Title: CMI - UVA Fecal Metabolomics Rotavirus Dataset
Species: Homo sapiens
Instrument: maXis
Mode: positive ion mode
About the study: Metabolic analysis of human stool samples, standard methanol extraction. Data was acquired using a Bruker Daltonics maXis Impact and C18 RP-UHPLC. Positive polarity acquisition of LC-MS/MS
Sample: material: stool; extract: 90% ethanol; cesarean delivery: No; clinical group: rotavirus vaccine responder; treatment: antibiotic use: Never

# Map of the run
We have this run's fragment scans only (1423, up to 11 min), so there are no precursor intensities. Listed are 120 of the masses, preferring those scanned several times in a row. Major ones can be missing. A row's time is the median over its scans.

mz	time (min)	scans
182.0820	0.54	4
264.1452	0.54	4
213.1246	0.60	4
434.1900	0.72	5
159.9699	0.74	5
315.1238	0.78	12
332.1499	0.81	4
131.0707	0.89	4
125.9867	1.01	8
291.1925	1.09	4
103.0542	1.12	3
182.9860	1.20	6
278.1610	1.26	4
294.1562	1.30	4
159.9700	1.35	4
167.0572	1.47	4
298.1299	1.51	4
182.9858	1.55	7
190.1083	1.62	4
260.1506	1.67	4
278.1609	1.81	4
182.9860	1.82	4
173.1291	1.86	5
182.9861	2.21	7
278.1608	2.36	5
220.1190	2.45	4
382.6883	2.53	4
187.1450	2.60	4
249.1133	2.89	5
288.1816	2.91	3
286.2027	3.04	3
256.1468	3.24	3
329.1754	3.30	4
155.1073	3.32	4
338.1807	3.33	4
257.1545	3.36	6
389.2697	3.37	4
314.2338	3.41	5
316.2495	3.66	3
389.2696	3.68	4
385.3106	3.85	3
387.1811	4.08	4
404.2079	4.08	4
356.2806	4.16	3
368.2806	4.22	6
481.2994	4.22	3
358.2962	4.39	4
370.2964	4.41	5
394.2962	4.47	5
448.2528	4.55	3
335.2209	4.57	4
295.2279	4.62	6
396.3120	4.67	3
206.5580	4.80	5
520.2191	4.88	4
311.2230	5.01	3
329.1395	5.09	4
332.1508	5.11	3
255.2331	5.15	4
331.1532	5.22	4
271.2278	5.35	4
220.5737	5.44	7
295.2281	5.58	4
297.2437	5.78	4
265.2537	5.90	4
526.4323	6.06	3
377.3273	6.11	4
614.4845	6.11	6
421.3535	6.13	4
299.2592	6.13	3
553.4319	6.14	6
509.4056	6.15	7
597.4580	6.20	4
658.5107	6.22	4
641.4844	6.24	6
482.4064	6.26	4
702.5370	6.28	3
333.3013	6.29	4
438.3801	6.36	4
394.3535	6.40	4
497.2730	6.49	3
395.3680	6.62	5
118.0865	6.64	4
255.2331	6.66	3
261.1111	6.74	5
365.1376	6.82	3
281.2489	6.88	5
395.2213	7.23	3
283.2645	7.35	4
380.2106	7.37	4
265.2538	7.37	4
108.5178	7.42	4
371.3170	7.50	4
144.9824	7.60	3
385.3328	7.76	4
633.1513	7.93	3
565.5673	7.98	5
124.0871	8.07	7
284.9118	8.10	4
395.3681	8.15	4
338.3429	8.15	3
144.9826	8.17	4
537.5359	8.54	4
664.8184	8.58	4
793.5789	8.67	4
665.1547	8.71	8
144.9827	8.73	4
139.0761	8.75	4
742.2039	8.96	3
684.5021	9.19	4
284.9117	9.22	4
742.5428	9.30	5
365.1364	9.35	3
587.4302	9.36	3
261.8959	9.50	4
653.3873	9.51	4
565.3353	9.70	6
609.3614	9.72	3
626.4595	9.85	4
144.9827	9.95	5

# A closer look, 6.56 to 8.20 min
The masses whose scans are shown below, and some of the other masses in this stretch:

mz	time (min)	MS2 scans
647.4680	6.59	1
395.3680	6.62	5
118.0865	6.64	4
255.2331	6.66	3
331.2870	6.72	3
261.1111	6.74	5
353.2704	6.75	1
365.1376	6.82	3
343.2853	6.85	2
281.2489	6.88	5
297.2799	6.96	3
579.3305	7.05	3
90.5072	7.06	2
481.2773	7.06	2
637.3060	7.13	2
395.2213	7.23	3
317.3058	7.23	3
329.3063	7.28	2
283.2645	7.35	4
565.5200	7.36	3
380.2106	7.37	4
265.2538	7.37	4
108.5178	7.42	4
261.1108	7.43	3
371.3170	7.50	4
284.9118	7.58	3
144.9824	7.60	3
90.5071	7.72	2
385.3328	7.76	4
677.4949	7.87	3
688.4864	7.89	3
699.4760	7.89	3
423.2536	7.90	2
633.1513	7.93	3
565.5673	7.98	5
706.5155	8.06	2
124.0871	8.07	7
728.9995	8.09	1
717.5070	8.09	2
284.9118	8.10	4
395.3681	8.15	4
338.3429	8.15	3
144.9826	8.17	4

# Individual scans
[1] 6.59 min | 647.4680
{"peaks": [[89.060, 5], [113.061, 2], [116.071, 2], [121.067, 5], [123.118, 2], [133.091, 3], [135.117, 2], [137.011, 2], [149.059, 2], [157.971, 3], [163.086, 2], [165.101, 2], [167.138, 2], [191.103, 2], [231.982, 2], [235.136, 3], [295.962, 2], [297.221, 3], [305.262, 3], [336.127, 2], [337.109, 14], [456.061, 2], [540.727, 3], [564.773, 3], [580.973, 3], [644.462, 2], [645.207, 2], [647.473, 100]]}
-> Low-mass fragments fit 135.117 C10H15+, 123.118 C9H15+, 116.071 C5H10NO2+, 89.060 C4H9O2+.

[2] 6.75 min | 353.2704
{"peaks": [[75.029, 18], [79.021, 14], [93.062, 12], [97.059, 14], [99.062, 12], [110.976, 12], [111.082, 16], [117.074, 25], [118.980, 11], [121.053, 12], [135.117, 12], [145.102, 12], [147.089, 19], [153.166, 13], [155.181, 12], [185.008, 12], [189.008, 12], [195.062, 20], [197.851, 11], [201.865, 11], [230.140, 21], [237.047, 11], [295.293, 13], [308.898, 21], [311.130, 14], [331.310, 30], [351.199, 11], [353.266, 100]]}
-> Low-mass fragments fit 145.102 C11H13+, 135.117 C10H15+.

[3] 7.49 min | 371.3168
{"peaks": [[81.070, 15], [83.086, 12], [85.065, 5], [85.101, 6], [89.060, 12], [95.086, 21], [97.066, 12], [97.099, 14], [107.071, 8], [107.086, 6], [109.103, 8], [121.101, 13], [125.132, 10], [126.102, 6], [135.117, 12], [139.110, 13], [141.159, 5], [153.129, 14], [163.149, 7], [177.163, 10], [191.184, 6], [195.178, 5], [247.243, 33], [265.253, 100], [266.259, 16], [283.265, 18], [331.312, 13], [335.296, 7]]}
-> Ion C22H43O4+, likely [M+H]+ of C22H42O4; structure open. Confidence 0.95. Class: Fatty Acyls.
Peaks: m/z 81.070 C6H9+; m/z 83.086 C6H11+; m/z 85.065 C5H9O+; m/z 85.101 C6H13+; m/z 95.086 C7H11+; m/z 97.066 C6H9O+; m/z 107.071 C4H11O3+; m/z 107.086 C8H11+; m/z 121.101 C9H13+; m/z 125.132 C9H17+; m/z 135.117 C10H15+; m/z 163.149 C12H19+; m/z 265.253 C18H33O+; m/z 335.296 C22H39O2+ (2 H2O lost)
Ranked candidates for C22H42O4 [M+H]+: 12-butanoyloxyoctadecanoic acid, CCCCCCC(CCCCCCCCCCC(=O)O)OC(=O)CCC, p=8%; 9-butanoyloxyoctadecanoic acid, CCCCCCCCCC(CCCCCCCC(=O)O)OC(=O)CCC, p=6%; other, p=86%

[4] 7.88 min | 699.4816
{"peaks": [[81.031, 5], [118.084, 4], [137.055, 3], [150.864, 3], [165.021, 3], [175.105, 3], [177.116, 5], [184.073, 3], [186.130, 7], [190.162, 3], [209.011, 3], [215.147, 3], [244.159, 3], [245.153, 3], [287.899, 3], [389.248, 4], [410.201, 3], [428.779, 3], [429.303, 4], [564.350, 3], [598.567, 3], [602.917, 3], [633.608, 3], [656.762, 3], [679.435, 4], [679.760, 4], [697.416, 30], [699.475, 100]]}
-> Unassigned.

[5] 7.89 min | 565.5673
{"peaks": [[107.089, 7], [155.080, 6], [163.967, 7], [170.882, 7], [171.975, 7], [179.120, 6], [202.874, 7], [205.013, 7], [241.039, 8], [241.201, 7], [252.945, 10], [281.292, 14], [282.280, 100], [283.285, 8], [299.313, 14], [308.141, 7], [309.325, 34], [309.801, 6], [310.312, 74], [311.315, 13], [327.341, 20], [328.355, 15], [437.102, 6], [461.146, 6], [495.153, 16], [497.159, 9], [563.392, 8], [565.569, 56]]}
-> [M+H]+ of C36H72N2O2; a weak lead is N-[2-(hexadecanoylamino)ethyl]octadecanamide, CCCCCCCCCCCCCCCCCC(=O)NCCNC(=O)CCCCCCCCCCCCCCC or something close to it. A better scan would help confirm this. Confidence 0.66.
Peaks: m/z 282.280 C18H36NO+; m/z 310.312 C20H40NO+; m/z 565.569 C36H73N2O2+ precursor

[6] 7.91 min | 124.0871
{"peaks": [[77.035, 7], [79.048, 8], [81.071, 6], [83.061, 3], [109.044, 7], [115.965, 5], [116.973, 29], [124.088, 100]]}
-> The ion is C6H10N3+. A better scan would help confirm this.

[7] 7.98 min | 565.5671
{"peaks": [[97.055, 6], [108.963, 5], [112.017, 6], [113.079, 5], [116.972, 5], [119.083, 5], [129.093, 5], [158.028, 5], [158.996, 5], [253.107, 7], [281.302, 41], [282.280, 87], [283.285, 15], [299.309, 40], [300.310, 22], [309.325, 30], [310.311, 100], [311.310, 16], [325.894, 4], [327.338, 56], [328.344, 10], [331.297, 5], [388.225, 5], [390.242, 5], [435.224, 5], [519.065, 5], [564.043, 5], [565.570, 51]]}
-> Ion C36H73N2O2+, likely [M+H]+ of C36H72N2O2; structure open. A better scan would help confirm this. Confidence 0.75.
Peaks: m/z 282.280 C18H36NO+; m/z 310.311 C20H40NO+; m/z 327.338 C20H43N2O+; m/z 565.570 C36H73N2O2+ precursor
Ranked candidates for C36H72N2O2 [M+H]+: N-[2-(hexadecanoylamino)ethyl]octadecanamide, CCCCCCCCCCCCCCCCCC(=O)NCCNC(=O)CCCCCCCCCCCCCCC, p=22%; N-[4-(hexadecanoylamino)butyl]hexadecanamide, CCCCCCCCCCCCCCCC(=O)NCCCCNC(=O)CCCCCCCCCCCCCCC, p=15%; other, p=63%

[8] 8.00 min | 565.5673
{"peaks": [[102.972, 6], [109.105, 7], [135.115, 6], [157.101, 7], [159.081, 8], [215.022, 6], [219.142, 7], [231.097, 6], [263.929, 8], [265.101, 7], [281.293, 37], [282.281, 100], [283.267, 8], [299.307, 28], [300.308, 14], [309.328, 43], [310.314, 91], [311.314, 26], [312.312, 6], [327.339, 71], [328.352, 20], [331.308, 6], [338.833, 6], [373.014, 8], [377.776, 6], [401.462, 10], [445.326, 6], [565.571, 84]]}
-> The ion is C36H73N2O2+. A better scan would help confirm this.

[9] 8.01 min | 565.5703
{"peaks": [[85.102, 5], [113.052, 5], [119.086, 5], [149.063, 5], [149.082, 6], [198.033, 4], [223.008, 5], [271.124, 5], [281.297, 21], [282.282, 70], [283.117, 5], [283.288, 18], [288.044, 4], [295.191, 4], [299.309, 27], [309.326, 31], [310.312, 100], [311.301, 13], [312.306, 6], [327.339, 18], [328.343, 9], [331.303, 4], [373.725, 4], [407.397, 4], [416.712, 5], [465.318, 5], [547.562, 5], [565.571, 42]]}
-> Tentative composition C36H73N2O2+. A better scan would help confirm this.

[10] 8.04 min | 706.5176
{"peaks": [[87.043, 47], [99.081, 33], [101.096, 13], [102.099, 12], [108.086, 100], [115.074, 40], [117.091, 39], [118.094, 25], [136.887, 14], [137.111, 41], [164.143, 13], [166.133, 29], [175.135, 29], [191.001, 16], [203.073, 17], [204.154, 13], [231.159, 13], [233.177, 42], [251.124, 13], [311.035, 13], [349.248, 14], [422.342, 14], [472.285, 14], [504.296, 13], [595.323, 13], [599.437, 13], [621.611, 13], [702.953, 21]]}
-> Low-mass fragments fit 117.091 C6H13O2+, 101.096 C6H13O+, 99.081 C6H11O+.

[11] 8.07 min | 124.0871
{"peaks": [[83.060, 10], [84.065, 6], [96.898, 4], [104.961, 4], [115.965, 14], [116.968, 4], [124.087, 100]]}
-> The ion is C6H10N3+. A better scan would help confirm this.

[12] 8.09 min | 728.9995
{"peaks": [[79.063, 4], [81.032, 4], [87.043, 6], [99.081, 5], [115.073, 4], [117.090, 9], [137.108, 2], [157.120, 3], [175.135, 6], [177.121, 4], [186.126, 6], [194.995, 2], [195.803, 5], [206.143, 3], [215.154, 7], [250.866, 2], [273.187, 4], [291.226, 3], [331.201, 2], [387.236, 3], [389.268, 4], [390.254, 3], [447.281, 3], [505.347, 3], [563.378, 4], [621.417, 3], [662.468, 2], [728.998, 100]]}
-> Low-mass fragments fit 99.081 C6H11O+.

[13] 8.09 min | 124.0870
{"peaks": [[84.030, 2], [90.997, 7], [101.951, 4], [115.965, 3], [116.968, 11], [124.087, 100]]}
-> The ion is C6H10N3+. A better scan would help confirm this.

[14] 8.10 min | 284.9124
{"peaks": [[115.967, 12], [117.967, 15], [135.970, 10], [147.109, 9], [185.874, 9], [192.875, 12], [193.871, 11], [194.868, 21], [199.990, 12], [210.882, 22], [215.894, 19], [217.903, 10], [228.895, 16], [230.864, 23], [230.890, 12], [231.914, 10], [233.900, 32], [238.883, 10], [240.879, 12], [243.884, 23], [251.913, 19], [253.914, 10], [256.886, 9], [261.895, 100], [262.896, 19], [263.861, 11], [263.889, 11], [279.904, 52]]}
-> Likely inorganic or metal-containing ion. Confidence 0.65.

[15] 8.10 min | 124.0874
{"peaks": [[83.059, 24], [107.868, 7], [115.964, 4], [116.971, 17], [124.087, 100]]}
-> Tentative composition C6H10N3+.

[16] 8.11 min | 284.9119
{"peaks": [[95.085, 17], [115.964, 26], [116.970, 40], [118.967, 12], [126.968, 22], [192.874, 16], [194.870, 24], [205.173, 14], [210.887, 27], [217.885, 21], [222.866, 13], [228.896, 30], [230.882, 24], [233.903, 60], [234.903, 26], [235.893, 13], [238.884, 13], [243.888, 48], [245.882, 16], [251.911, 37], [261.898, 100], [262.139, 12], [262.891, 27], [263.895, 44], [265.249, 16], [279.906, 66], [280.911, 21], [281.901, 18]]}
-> Likely inorganic or metal-containing ion. Confidence 0.65.

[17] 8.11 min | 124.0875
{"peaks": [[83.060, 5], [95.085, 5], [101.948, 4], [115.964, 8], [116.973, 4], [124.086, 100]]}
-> The ion is C6H10N3+. A better scan would help confirm this.

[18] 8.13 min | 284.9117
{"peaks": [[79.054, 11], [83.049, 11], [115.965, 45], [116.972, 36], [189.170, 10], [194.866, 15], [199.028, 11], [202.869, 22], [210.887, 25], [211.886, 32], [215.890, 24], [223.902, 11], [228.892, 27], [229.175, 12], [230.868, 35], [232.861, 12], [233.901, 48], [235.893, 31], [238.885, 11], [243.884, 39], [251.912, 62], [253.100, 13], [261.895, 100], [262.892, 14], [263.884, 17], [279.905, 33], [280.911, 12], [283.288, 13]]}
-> Likely inorganic or metal-containing ion. Confidence 0.65.

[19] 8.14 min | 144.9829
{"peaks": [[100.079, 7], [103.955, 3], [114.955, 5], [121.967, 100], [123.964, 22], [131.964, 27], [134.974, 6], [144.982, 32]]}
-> Likely inorganic or metal-containing ion. Confidence 0.80.

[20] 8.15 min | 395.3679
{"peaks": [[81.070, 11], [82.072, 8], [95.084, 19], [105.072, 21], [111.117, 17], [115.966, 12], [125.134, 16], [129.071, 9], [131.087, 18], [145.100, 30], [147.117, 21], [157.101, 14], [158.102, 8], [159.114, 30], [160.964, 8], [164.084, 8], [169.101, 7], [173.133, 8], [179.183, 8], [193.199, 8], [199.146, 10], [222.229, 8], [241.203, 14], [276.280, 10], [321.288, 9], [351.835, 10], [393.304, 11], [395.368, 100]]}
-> The ion is C29H47+. A better scan would help confirm this.

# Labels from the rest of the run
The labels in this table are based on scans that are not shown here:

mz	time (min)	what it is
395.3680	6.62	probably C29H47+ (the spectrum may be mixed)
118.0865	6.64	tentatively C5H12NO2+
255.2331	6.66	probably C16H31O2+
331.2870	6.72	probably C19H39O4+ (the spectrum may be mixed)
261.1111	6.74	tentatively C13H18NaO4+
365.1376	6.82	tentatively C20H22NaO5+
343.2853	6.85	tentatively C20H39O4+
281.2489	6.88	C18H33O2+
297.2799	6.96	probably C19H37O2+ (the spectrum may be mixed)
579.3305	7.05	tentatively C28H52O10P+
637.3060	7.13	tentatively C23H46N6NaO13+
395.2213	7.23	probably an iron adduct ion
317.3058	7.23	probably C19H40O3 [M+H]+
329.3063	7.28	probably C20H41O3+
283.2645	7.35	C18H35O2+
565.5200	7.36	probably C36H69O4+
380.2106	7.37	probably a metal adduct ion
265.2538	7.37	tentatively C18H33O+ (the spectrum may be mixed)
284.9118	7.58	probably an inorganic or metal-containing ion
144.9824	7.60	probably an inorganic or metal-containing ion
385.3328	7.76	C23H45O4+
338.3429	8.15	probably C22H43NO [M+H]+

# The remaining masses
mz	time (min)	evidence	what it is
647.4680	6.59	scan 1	unassigned
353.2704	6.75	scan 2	unassigned
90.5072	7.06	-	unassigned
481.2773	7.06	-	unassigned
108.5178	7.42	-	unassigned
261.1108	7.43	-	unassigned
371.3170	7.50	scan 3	probably C22H42O4 [M+H]+
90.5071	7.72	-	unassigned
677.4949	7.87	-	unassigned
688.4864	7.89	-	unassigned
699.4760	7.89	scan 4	unassigned
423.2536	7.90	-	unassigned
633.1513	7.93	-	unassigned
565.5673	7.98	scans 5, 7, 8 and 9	tentatively N-[2-(hexadecanoylamino)ethyl]octadecanamide or an isomer, C36H72N2O2 [M+H]+, usually a lab contaminant
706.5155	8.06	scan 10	unassigned
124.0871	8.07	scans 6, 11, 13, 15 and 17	probably C6H10N3+
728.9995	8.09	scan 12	unassigned
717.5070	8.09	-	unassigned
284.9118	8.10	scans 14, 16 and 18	probably an inorganic or metal-containing ion
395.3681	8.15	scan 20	probably C29H47+
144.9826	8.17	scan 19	probably an inorganic or metal-containing ion